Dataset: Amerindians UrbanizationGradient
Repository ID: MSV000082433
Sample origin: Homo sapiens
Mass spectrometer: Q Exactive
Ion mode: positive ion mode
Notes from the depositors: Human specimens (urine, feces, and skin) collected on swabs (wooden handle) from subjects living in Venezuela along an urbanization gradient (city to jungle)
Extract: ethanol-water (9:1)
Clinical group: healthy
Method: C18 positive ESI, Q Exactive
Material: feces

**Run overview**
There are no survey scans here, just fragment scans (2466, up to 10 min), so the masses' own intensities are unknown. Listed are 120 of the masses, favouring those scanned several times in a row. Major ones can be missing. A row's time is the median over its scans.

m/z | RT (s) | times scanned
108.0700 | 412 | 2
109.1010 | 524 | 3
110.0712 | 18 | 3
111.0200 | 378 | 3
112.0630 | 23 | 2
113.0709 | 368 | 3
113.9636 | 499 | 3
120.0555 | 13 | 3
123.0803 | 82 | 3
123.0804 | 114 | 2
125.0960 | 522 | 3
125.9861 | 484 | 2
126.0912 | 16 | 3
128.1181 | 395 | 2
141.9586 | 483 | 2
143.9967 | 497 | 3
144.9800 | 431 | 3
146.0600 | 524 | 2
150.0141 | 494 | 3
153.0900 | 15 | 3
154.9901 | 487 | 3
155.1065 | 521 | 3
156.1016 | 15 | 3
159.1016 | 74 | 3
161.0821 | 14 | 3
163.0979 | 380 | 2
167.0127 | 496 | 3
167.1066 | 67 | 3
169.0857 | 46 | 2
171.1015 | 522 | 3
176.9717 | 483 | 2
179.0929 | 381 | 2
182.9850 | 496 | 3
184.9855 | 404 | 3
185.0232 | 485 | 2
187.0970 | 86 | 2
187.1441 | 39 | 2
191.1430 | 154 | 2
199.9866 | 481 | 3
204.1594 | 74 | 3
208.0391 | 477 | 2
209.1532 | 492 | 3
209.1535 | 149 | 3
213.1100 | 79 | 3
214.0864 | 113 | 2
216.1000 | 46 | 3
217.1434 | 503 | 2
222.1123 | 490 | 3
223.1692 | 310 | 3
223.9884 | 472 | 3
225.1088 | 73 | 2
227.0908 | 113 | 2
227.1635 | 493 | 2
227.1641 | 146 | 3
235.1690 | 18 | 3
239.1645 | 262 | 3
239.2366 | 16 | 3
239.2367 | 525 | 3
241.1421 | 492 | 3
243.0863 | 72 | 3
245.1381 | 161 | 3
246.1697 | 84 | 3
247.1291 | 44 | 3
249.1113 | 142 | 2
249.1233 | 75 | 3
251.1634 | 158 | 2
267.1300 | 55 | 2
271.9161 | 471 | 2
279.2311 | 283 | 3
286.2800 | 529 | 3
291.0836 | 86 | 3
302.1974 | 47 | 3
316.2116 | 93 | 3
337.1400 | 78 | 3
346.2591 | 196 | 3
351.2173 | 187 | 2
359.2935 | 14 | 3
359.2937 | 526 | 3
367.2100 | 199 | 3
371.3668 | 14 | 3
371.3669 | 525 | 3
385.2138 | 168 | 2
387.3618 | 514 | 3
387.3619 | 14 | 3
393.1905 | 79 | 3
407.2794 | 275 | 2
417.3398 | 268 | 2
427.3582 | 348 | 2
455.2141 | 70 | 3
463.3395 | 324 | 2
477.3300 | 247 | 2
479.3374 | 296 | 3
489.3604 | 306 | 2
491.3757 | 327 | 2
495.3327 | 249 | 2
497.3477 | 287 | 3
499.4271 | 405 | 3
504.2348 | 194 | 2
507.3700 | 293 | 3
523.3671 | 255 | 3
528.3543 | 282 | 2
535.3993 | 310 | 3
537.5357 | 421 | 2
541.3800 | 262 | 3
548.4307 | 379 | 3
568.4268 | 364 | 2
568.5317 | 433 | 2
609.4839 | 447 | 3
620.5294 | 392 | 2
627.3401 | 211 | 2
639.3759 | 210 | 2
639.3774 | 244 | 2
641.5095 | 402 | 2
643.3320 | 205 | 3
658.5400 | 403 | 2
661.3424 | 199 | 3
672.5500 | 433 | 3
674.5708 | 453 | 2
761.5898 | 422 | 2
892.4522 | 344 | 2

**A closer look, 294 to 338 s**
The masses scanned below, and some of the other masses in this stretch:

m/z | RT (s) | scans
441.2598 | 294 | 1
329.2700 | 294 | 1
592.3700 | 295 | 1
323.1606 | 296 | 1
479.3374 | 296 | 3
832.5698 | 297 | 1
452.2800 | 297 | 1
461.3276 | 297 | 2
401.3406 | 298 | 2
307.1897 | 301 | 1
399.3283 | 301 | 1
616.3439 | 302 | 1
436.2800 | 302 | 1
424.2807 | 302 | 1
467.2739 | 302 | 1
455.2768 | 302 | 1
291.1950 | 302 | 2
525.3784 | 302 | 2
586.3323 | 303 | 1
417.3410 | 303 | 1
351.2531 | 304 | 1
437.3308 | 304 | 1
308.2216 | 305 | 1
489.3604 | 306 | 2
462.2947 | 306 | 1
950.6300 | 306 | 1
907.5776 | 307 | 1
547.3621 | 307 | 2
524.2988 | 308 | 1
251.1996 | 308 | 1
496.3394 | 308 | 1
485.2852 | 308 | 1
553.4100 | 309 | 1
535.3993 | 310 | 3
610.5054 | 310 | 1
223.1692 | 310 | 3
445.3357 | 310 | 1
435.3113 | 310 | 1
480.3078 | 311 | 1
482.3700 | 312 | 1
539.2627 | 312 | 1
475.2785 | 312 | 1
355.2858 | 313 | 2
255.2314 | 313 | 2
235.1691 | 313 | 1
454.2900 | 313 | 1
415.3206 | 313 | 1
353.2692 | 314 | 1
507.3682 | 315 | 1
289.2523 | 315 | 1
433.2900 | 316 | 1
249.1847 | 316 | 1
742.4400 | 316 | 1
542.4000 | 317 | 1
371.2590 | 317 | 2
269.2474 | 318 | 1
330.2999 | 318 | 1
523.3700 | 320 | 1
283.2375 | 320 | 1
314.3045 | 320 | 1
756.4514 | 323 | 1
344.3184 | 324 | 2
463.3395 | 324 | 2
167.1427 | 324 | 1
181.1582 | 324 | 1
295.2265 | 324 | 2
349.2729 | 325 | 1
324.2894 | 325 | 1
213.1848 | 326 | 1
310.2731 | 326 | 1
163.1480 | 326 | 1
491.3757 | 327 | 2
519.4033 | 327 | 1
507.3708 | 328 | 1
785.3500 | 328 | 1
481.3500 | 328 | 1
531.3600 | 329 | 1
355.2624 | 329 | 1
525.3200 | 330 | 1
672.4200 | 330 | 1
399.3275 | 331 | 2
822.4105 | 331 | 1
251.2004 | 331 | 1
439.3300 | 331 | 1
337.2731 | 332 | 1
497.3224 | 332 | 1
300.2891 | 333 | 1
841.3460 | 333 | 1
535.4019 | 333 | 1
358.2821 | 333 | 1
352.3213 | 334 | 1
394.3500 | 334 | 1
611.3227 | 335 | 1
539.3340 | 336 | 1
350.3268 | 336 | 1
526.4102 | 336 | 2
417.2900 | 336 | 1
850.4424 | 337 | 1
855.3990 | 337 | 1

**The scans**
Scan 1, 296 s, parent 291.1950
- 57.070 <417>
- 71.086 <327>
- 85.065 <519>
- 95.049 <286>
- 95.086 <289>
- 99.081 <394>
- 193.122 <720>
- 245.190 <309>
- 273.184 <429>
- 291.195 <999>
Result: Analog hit: FA 18:4 | [M+H]+ | delta +13.9793 | +O -H2. So [M+H]+ of C18H26O3. The link is tentative.
Fragment ions: 291.195 C18H27O3+ precursor; 273.184 C18H25O2+ (loss of H2O); 193.122 C12H17O2+ (loss of C6H10O); 99.081 C6H11O+ (loss of C12H16O2); 95.086 C7H11+ (loss of C11H16O3); 95.049 C6H7O+ (loss of C12H20O2); 85.065 C5H9O+; 71.086 C5H11+; 57.070 C4H9+

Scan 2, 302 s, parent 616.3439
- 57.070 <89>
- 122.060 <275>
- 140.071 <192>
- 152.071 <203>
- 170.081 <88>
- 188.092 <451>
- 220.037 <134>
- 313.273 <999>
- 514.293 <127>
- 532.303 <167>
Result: Likely formula C27H54NO12P ([M+H]+, ion C27H55NO12P+). (p = 0.95).
Fragment ions: 532.303 C26H47NO8P+; 514.293 C26H45NO7P+; 313.273 C19H37O3+; 220.037 C7H11NO5P+; 188.092 C8H14NO4+; 170.081 C8H12NO3+; 152.071 C8H10NO2+; 140.071 C7H10NO2+; 122.060 C7H8NO+; 57.070 C4H9+
Candidates for C27H54NO12P [M+H]+, with the chance of each: CCCCCCCCCCCCCCCC(=O)OCC(O)COP(=O)(O)OCCNCC1(O)OCC(O)C(O)C1O, p=0.24; CCCCCCCCCCCCCCCC(=O)OC(CO)COP(=O)(O)OCCNCC1(O)OCC(O)C(O)C1O, p=0.09; something else, p=0.67

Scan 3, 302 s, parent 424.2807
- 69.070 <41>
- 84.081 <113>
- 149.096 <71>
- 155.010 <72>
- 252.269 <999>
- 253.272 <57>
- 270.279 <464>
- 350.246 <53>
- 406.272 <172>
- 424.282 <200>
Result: Level 3: related to LPE O-16:1, with -CH2 (-14.0157 Da). Formula C20H42NO6P, [M+H]+. Most simply one CH2 fewer (demethylated form or lower homolog), position undetermined. The scaffold is a hypothesis.
Fragment ions: 424.282 C20H43NO6P+ precursor; 406.272 C20H41NO5P+ (loss of H2O); 350.246 C17H37NO4P+ (loss of C3H6O2); 270.279 C17H36NO+ (loss of C3H7O5P); 252.269 C17H34N+ (loss of C3H9O6P); 155.010 C3H8O5P+; 84.081 C5H10N+; 69.070 C5H9+

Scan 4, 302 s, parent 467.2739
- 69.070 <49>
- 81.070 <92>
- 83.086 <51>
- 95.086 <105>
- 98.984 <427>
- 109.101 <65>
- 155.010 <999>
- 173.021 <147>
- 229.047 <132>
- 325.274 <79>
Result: Likely formula C22H43O8P ([M+H]+, ion C22H44O8P+). (p = 0.91). Likely class: Glycerophospholipids.
Fragment ions: 325.274 C20H37O3+ (loss of C2H7O5P); 229.047 C6H14O7P+; 173.021 C3H10O6P+; 155.010 C3H8O5P+; 109.101 C8H13+; 98.984 H4O4P+; 95.086 C7H11+; 83.086 C6H11+; 81.070 C6H9+; 69.070 C5H9+

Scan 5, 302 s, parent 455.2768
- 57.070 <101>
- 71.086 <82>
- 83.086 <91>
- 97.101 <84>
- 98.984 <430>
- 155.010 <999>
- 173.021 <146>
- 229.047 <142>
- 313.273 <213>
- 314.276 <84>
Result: Likely formula C21H43O8P ([M+H]+, ion C21H44O8P+). (p = 0.96). Likely class: Glycerophospholipids.
Fragment ions: 313.273 C19H37O3+ (loss of C2H7O5P); 229.047 C6H14O7P+; 173.021 C3H10O6P+; 155.010 C3H8O5P+; 98.984 H4O4P+; 97.101 C7H13+; 83.086 C6H11+; 71.086 C5H11+; 57.070 C4H9+

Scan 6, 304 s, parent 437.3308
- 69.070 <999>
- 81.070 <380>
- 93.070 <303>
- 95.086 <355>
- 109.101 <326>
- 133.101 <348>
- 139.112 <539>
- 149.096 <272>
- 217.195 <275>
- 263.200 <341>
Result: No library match. No formula scored well. Small ions: 109.101 C8H13+, 95.086 C7H11+, 93.070 C7H9+, 81.070 C6H9+, 69.070 C5H9+.

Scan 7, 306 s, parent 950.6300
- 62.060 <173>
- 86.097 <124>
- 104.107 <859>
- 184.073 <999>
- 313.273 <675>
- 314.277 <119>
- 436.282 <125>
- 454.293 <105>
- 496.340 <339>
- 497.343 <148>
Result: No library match. No formula scored well. Small ions: 104.107 C5H14NO+, 86.097 C5H12N+, 62.060 C2H8NO+. Often a marker: 104.107 (choline); isomers are possible.

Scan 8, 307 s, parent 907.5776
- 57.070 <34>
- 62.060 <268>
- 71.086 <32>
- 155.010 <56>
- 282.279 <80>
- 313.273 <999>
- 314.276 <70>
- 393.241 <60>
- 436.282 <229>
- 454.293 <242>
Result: Composition C42H89N2O14P2+; not identified further. (p = 0.99).
Fragment ions: 313.273 C19H37O3+; 282.279 C18H36NO+; 155.010 C3H8O5P+; 62.060 C2H8NO+

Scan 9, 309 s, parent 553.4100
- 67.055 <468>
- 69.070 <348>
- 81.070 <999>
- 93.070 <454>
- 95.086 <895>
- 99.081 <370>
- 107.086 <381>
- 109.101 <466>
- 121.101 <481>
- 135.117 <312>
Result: Composition C32H57O7+; not identified further. Another ion of the same compound would help confirm this. (p = 0.90).
Fragment ions: 109.101 C8H13+; 107.086 C8H11+; 99.081 C6H11O+; 95.086 C7H11+; 93.070 C7H9+; 81.070 C6H9+; 69.070 C5H9+; 67.055 C5H7+

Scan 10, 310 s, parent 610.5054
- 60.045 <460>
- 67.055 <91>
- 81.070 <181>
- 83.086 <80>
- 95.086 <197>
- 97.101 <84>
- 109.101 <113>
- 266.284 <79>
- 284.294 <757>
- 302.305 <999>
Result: Tentatively CCCCCCCCCCCCCCCC(O)C(CO)NC(=O)CC=CCC1C(O)CC(O)C1C=CC(O)CCCCC or a related isomer (C36H67NO6, [M+H]+). (p = 0.65).
Fragment ions: 302.305 C18H40NO2+; 284.294 C18H38NO+; 266.284 C18H36N+; 109.101 C8H13+; 97.101 C7H13+; 95.086 C7H11+; 83.086 C6H11+; 81.070 C6H9+; 67.055 C5H7+; 60.045 C2H6NO+

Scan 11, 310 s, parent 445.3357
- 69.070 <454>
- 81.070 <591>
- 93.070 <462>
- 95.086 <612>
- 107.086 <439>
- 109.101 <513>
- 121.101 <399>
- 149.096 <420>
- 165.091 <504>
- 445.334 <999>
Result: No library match. Formula candidates: C22H45N4O5+, score 0.14. Small ions: 109.101 C8H13+, 107.086 C8H11+, 95.086 C7H11+, 93.070 C7H9+, 81.070 C6H9+, 69.070 C5H9+.

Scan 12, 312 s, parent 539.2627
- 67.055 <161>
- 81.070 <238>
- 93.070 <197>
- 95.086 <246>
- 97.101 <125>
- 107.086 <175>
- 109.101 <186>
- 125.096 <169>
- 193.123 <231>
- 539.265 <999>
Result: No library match. Formula candidates: C31H39O8+, score 0.30. Small ions: 109.101 C8H13+, 107.086 C8H11+, 97.101 C7H13+, 95.086 C7H11+, 93.070 C7H9+, 81.070 C6H9+, 67.055 C5H7+.

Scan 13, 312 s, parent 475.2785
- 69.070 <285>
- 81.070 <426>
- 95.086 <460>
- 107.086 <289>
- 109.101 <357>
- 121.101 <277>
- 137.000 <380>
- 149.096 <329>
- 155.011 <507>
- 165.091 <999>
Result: Tentative composition C29H40NaO4+. Another ion of the same compound would help confirm this. (p = 0.78).
Fragment ions: 165.091 C10H13O2+; 149.096 C10H13O+; 109.101 C8H13+; 107.086 C8H11+; 95.086 C7H11+; 81.070 C6H9+; 69.070 C5H9+

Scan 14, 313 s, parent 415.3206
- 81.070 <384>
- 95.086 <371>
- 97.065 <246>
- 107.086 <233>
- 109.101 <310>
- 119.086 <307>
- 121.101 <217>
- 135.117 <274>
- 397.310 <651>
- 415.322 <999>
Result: Level 3: related to the [M+H-H2O]+ ion of cholestan-6-oxo-3,5-diol (LMST01010126), CC(C)CCCC(C)C1CCC2C3CC(=O)C4(O)CC(O)CCC4(C)C3CCC12C, with +O -H2 (+13.9793 Da). Ion formula C27H43O3+. Most simply CH2 oxidized to a carbonyl, position undetermined. The link is tentative.
Fragment ions: 415.322 C27H43O3+ precursor; 397.310 C27H41O2+ (loss of H2O); 119.086 C9H11+; 109.101 C8H13+; 107.086 C8H11+; 97.065 C6H9O+; 95.086 C7H11+; 81.070 C6H9+

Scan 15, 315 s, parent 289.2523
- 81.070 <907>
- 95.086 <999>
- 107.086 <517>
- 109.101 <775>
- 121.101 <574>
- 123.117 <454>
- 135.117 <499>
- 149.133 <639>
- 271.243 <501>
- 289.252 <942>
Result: Composition C20H33O+; not identified further. (p = 1.00).
Fragment ions: 289.252 C20H33O+ precursor; 271.243 C20H31+ (loss of H2O); 149.133 C11H17+ (loss of C9H16O); 123.117 C9H15+ (loss of C11H18O); 109.101 C8H13+ (loss of C12H20O); 107.086 C8H11+ (loss of C12H22O); 95.086 C7H11+ (loss of C13H22O); 81.070 C6H9+

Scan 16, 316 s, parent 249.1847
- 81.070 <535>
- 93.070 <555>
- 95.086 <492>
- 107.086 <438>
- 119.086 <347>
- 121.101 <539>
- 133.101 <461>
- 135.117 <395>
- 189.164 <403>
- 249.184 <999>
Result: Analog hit: FA 20:4 | [M+H]+ | delta -56.0626 | -C4H8. So [M+H]+ of C16H24O2. Suggests C4H8 fewer (shorter chain). The link is tentative.
Fragment ions: 249.184 C16H25O2+ precursor; 189.164 C14H21+ (loss of C2H4O2); 119.086 C9H11+ (loss of C7H14O2); 107.086 C8H11+ (loss of C8H14O2); 95.086 C7H11+ (loss of C9H14O2); 93.070 C7H9+ (loss of C9H16O2); 81.070 C6H9+ (loss of C10H16O2)

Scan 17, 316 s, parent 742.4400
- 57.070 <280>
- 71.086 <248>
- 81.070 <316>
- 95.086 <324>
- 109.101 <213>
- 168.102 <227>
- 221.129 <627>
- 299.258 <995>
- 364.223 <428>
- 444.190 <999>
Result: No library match. No formula scored well. Small ions: 109.101 C8H13+, 95.086 C7H11+, 81.070 C6H9+, 71.086 C5H11+, 57.070 C4H9+.

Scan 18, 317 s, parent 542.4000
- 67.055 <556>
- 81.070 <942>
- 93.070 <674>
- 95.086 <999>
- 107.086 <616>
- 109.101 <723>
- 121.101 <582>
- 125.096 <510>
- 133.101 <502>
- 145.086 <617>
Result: Likely formula C30H52O7 ([M+NH4]+, ion C30H56NO7+). (p = 0.96).
Fragment ions: 145.086 C7H13O3+; 125.096 C8H13O+; 109.101 C8H13+; 107.086 C8H11+; 95.086 C7H11+; 93.070 C7H9+; 81.070 C6H9+; 67.055 C5H7+

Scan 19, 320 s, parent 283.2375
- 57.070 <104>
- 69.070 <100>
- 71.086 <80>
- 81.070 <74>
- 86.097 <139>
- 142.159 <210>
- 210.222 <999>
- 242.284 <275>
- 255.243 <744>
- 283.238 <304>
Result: Tentative composition C16H31N2O2+. (p = 0.53).
Fragment ions: 283.238 C16H31N2O2+ precursor; 255.243 C15H31N2O+ (loss of CO); 210.222 C14H28N+ (loss of C2H3NO2); 142.159 C9H20N+ (loss of C7H11NO2); 86.097 C5H12N+ (loss of C11H19NO2); 81.070 C6H9+; 71.086 C5H11+; 69.070 C5H9+; 57.070 C4H9+

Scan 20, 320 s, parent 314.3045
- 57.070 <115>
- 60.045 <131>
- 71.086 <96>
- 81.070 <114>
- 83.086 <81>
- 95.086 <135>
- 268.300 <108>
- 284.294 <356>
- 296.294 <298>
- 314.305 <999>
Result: Composition C19H40NO2+; not identified further. (p = 1.00).
Fragment ions: 314.305 C19H40NO2+ precursor; 296.294 C19H38NO+ (loss of H2O); 284.294 C18H38NO+ (loss of CH2O); 268.300 C18H38N+ (loss of CH2O2); 95.086 C7H11+; 83.086 C6H11+; 81.070 C6H9+; 71.086 C5H11+; 60.045 C2H6NO+; 57.070 C4H9+

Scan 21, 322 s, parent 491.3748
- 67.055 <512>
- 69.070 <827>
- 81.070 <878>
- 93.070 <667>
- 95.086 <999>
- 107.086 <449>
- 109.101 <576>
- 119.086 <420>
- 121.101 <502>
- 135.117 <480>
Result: Level 3: related to the [M+H-H2O]+ ion of Panaxatriol, CC1(C)CCCC(C)(C2CCC3(C)C2C(O)CC2C4(C)CCC(O)C(C)(C)C4C(O)CC23C)O1, with +O2 (+31.9898 Da). That gives C30H51O5+. Most simply two more oxygens, position undetermined. The formula is firmer than the structure.
Fragment ions: 119.086 C9H11+; 109.101 C8H13+; 107.086 C8H11+; 95.086 C7H11+; 93.070 C7H9+; 81.070 C6H9+; 69.070 C5H9+; 67.055 C5H7+

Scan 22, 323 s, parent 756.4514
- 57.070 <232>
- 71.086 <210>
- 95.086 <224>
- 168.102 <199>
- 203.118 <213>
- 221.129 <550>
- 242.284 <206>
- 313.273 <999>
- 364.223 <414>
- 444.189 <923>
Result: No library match. No formula scored well. Small ions: 95.086 C7H11+, 71.086 C5H11+, 57.070 C4H9+.

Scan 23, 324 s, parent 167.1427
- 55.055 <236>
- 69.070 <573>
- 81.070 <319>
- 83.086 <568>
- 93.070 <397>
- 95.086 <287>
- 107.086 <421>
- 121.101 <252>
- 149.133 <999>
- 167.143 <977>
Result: Level 3: related to the [M+H-2H2O]+ ion of 12-Hydroxy lauric acid, O=C(O)CCCCCCCCCCCO, with -CH2 (-14.0157 Da). Ion formula C11H19O+.
Fragment ions: 167.143 C11H19O+ precursor; 149.133 C11H17+ (loss of H2O); 107.086 C8H11+ (loss of C3H8O); 95.086 C7H11+ (loss of C4H8O); 93.070 C7H9+ (loss of C4H10O); 83.086 C6H11+ (loss of C5H8O); 81.070 C6H9+ (loss of C5H10O); 69.070 C5H9+ (loss of C6H10O); 55.055 C4H7+ (loss of C7H12O)

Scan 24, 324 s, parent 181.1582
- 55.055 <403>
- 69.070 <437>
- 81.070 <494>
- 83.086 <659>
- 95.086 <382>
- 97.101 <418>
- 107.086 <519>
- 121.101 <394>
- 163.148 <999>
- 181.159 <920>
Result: Composition C12H21O+; not identified further. (p = 1.00).
Fragment ions: 181.159 C12H21O+ precursor; 163.148 C12H19+ (loss of H2O); 107.086 C8H11+ (loss of C4H10O); 97.101 C7H13+ (loss of C5H8O); 95.086 C7H11+ (loss of C5H10O); 83.086 C6H11+ (loss of C6H10O); 81.070 C6H9+ (loss of C6H12O); 69.070 C5H9+ (loss of C7H12O); 55.055 C4H7+ (loss of C8H14O)

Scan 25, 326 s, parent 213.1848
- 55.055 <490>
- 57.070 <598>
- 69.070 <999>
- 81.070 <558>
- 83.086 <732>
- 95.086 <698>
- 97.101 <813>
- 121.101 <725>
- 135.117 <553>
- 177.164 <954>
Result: Composition C13H25O2+; not identified further. (p = 1.00).
Fragment ions: 177.164 C13H21+ (loss of 2 H2O); 97.101 C7H13+ (loss of C6H12O2); 95.086 C7H11+ (loss of C6H14O2); 83.086 C6H11+ (loss of C7H14O2); 81.070 C6H9+ (loss of C7H16O2); 69.070 C5H9+ (loss of C8H16O2); 57.070 C4H9+ (loss of C9H16O2); 55.055 C4H7+ (loss of C9H18O2)
Candidates, with the chance of each: 13-Hydroxytridecanoic acid, O=C(O)CCCCCCCCCCCCO as [M+H-H2O]+, p=0.04; delta-Tridecalactone, CCCCCCCCC1CCCC(=O)O1 as [M+H]+, p=0.04; 8-hydroxytridecanoic acid, CCCCCC(O)CCCCCCC(=O)O as [M+H-H2O]+, p=0.03; something else, p=0.89

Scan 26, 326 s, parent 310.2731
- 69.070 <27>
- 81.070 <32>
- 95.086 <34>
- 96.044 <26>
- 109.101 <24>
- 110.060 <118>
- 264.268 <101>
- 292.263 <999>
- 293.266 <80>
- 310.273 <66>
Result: Composition C19H36NO2+; not identified further. (p = 1.00).
Fragment ions: 310.273 C19H36NO2+ precursor; 292.263 C19H34NO+ (loss of H2O); 264.268 C18H34N+ (loss of CH2O2); 110.060 C6H8NO+

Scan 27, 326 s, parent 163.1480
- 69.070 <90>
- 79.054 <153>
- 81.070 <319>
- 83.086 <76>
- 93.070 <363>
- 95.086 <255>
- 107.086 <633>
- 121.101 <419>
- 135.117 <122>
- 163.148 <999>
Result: Composition C12H19+; not identified further. Possibly formed in the source. (p = 1.00).
Fragment ions: 163.148 C12H19+ precursor; 107.086 C8H11+ (loss of C4H8); 95.086 C7H11+ (loss of C5H8); 93.070 C7H9+ (loss of C5H10); 83.086 C6H11+ (loss of C6H8); 81.070 C6H9+ (loss of C6H10); 79.054 C6H7+ (loss of C6H12); 69.070 C5H9+ (loss of C7H10)

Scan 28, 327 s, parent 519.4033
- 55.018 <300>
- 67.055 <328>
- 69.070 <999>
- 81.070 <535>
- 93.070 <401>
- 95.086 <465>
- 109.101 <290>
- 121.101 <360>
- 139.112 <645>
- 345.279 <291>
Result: Tentative composition C32H55O5+. (p = 0.74).
Fragment ions: 345.279 C23H37O2+ (loss of C9H18O3); 139.112 C9H15O+; 109.101 C8H13+; 95.086 C7H11+; 93.070 C7H9+; 81.070 C6H9+; 69.070 C5H9+; 67.055 C5H7+; 55.018 C3H3O+

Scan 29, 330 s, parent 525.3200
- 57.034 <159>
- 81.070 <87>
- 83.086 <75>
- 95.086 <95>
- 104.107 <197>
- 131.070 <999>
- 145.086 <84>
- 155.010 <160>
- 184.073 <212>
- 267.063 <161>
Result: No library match. No formula scored well. Small ions: 104.107 C5H14NO+, 95.086 C7H11+, 83.086 C6H11+, 81.070 C6H9+, 57.034 C3H5O+. Often a marker: 104.107 (choline); isomers are possible.

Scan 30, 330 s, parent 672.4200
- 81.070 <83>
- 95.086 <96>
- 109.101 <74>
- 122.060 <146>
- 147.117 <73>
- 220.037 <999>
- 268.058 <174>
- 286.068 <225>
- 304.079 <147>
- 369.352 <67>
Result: Tentative composition C35H63NO9P+. (p = 0.66).
Fragment ions: 369.352 C27H45+; 304.079 C8H19NO9P+; 286.068 C8H17NO8P+; 268.058 C8H15NO7P+; 220.037 C7H11NO5P+; 147.117 C11H15+; 122.060 C7H8NO+; 109.101 C8H13+; 95.086 C7H11+; 81.070 C6H9+

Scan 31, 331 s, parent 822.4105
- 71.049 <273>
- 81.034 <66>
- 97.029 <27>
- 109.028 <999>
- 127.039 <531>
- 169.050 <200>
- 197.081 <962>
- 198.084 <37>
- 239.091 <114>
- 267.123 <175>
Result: Likely formula C38H60O18 ([M+NH4]+, ion C38H64NO18+). (p = 0.97).
Fragment ions: 267.123 C14H19O5+; 239.091 C12H15O5+; 197.081 C10H13O4+; 169.050 C8H9O4+; 127.039 C6H7O3+; 109.028 C6H5O2+; 81.034 C5H5O+; 71.049 C4H7O+

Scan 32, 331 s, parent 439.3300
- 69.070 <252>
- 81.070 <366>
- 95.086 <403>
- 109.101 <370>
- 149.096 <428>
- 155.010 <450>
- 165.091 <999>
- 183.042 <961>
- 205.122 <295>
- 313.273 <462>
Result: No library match. No formula scored well. Small ions: 109.101 C8H13+, 95.086 C7H11+, 81.070 C6H9+, 69.070 C5H9+.

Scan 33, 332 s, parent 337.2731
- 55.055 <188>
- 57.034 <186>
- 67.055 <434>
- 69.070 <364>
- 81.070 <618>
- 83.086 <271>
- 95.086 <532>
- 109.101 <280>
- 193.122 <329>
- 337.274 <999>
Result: Composition C21H37O3+; not identified further. (p = 1.00).
Fragment ions: 337.274 C21H37O3+ precursor; 193.122 C12H17O2+ (loss of C9H20O); 109.101 C8H13+; 95.086 C7H11+; 83.086 C6H11+; 81.070 C6H9+; 69.070 C5H9+; 67.055 C5H7+; 57.034 C3H5O+; 55.055 C4H7+

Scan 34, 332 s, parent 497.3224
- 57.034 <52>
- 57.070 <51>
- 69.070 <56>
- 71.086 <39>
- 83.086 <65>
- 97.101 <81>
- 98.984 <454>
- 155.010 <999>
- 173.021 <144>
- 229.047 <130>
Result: [M+H]+ of LPG O-18:1, C24H49O8P. (p = 0.95).
Fragment ions: 229.047 C6H14O7P+; 173.021 C3H10O6P+; 155.010 C3H8O5P+; 98.984 H4O4P+; 97.101 C7H13+; 83.086 C6H11+; 69.070 C5H9+; 57.070 C4H9+; 57.034 C3H5O+

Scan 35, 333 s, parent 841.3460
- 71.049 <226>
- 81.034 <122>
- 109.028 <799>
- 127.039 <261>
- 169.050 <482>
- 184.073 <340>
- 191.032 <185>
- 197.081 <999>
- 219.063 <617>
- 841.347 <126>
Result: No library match. No formula scored well. Small ions: 71.049 C4H7O+.

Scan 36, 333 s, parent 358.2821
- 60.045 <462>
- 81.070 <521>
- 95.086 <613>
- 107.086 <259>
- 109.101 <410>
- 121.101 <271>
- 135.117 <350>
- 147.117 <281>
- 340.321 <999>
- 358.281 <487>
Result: Tentative composition C24H37O2+. The selected precursor is its M+1 isotope peak. (p = 0.81)

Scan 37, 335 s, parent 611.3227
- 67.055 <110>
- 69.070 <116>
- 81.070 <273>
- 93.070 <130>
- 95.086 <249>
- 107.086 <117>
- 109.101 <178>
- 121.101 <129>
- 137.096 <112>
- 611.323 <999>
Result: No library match. Formula candidates: C35H47O9+, score 0.19. Small ions: 109.101 C8H13+, 107.086 C8H11+, 95.086 C7H11+, 93.070 C7H9+, 81.070 C6H9+, 69.070 C5H9+, 67.055 C5H7+.

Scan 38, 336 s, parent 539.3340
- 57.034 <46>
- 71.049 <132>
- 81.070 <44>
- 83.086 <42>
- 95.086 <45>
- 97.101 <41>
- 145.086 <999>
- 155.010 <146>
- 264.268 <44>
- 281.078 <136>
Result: Tentative composition C26H52O9P+.
Fragment ions: 281.078 C10H18O7P+; 155.010 C3H8O5P+; 145.086 C7H13O3+; 97.101 C7H13+; 95.086 C7H11+; 83.086 C6H11+; 81.070 C6H9+; 71.049 C4H7O+; 57.034 C3H5O+

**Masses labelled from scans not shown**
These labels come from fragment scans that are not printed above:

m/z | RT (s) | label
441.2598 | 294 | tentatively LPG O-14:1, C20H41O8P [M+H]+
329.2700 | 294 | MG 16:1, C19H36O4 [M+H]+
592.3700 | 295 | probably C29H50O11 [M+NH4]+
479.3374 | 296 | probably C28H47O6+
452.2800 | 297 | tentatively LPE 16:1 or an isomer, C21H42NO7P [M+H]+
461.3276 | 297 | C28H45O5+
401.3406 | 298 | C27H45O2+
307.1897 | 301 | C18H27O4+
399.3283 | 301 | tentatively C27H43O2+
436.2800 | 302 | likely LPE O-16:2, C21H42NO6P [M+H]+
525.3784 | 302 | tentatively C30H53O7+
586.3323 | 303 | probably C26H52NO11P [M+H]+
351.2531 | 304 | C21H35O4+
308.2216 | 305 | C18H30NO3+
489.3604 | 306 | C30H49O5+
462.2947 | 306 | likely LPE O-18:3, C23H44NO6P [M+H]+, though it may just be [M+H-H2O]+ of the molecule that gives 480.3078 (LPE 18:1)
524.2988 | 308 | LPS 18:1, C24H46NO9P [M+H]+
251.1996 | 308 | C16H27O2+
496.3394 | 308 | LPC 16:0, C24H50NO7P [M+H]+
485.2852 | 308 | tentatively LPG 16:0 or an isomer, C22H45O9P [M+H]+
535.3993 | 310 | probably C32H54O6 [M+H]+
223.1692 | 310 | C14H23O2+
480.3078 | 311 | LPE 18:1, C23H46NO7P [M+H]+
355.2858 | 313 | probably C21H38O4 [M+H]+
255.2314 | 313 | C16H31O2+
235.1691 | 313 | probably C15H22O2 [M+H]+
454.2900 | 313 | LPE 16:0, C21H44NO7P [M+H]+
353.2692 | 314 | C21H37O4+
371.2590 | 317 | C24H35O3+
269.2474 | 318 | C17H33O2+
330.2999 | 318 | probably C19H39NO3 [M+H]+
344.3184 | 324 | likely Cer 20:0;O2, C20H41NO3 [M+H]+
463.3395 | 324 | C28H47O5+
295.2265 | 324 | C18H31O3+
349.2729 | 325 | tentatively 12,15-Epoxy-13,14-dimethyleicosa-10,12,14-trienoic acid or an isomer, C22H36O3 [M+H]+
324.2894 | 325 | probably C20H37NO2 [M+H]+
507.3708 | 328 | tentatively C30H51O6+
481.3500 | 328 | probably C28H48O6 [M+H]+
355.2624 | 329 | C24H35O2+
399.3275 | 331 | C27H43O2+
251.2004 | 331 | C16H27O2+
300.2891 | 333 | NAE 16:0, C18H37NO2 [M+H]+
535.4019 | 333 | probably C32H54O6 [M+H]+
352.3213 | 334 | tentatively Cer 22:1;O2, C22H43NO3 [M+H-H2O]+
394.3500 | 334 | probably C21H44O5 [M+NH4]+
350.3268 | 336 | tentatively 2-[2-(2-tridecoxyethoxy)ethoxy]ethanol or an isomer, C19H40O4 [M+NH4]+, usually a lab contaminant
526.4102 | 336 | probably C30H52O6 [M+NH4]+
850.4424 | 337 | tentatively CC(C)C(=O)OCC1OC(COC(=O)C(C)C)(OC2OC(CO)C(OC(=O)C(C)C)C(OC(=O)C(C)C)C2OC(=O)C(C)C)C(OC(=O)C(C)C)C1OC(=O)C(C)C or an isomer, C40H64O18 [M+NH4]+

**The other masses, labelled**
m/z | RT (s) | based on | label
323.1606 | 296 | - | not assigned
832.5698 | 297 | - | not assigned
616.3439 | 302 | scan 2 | probably C27H54NO12P [M+H]+
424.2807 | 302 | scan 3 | probably C20H42NO6P [M+H]+
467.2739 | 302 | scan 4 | probably C22H43O8P [M+H]+
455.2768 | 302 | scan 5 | probably C21H43O8P [M+H]+
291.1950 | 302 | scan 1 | probably C18H26O3 [M+H]+
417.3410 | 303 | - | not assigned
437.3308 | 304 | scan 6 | not assigned
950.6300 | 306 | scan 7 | not assigned
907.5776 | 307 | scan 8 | C42H89N2O14P2+
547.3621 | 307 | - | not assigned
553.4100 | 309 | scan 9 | probably C32H57O7+
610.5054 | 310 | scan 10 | tentatively CCCCCCCCCCCCCCCC(O)C(CO)NC(=O)CC=CCC1C(O)CC(O)C1C=CC(O)CCCCC or an isomer, C36H67NO6 [M+H]+
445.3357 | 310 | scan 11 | not assigned
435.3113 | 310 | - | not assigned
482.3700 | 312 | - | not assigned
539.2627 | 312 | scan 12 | not assigned
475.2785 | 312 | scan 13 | tentatively C29H40NaO4+
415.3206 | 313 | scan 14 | C27H43O3+
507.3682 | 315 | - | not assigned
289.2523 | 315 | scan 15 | C20H33O+
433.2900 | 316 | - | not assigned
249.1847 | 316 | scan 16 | probably C16H24O2 [M+H]+
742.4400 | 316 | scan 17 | not assigned
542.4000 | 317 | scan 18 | probably C30H52O7 [M+NH4]+
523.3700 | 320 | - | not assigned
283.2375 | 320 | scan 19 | tentatively C16H31N2O2+
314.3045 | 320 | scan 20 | C19H40NO2+
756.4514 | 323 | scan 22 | not assigned
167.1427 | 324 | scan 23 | C11H19O+
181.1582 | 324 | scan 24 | C12H21O+
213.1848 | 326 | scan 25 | C13H25O2+
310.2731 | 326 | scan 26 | C19H36NO2+
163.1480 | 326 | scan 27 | C12H19+
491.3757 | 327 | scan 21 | C30H51O5+
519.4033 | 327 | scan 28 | tentatively C32H55O5+
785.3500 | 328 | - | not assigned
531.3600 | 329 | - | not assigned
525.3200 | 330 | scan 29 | not assigned
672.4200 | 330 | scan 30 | tentatively C35H63NO9P+
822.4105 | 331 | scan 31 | probably C38H60O18 [M+NH4]+
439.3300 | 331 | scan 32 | not assigned
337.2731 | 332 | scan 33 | C21H37O3+
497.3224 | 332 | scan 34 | LPG O-18:1, C24H49O8P [M+H]+
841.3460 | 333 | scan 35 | not assigned
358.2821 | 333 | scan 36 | perhaps an isotope peak of C24H37O2+
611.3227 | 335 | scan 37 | not assigned
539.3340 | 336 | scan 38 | tentatively C26H52O9P+
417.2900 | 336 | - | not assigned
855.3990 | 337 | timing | probably [M+Na]+ of the molecule that gives 850.4424 (C40H64O18)

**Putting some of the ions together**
- At 337 s, 2 masses probably come from one molecule, tentatively CC(C)C(=O)OCC1OC(COC(=O)C(C)C)(OC2OC(CO)C(OC(=O)C(C)C)C(OC(=O)C(C)C)C2OC(=O)C(C)C)C(OC(=O)C(C)C)C1OC(=O)C(C)C or an isomer (C40H64O18): 850.4424 [M+NH4]+ and 855.3990 [M+Na]+.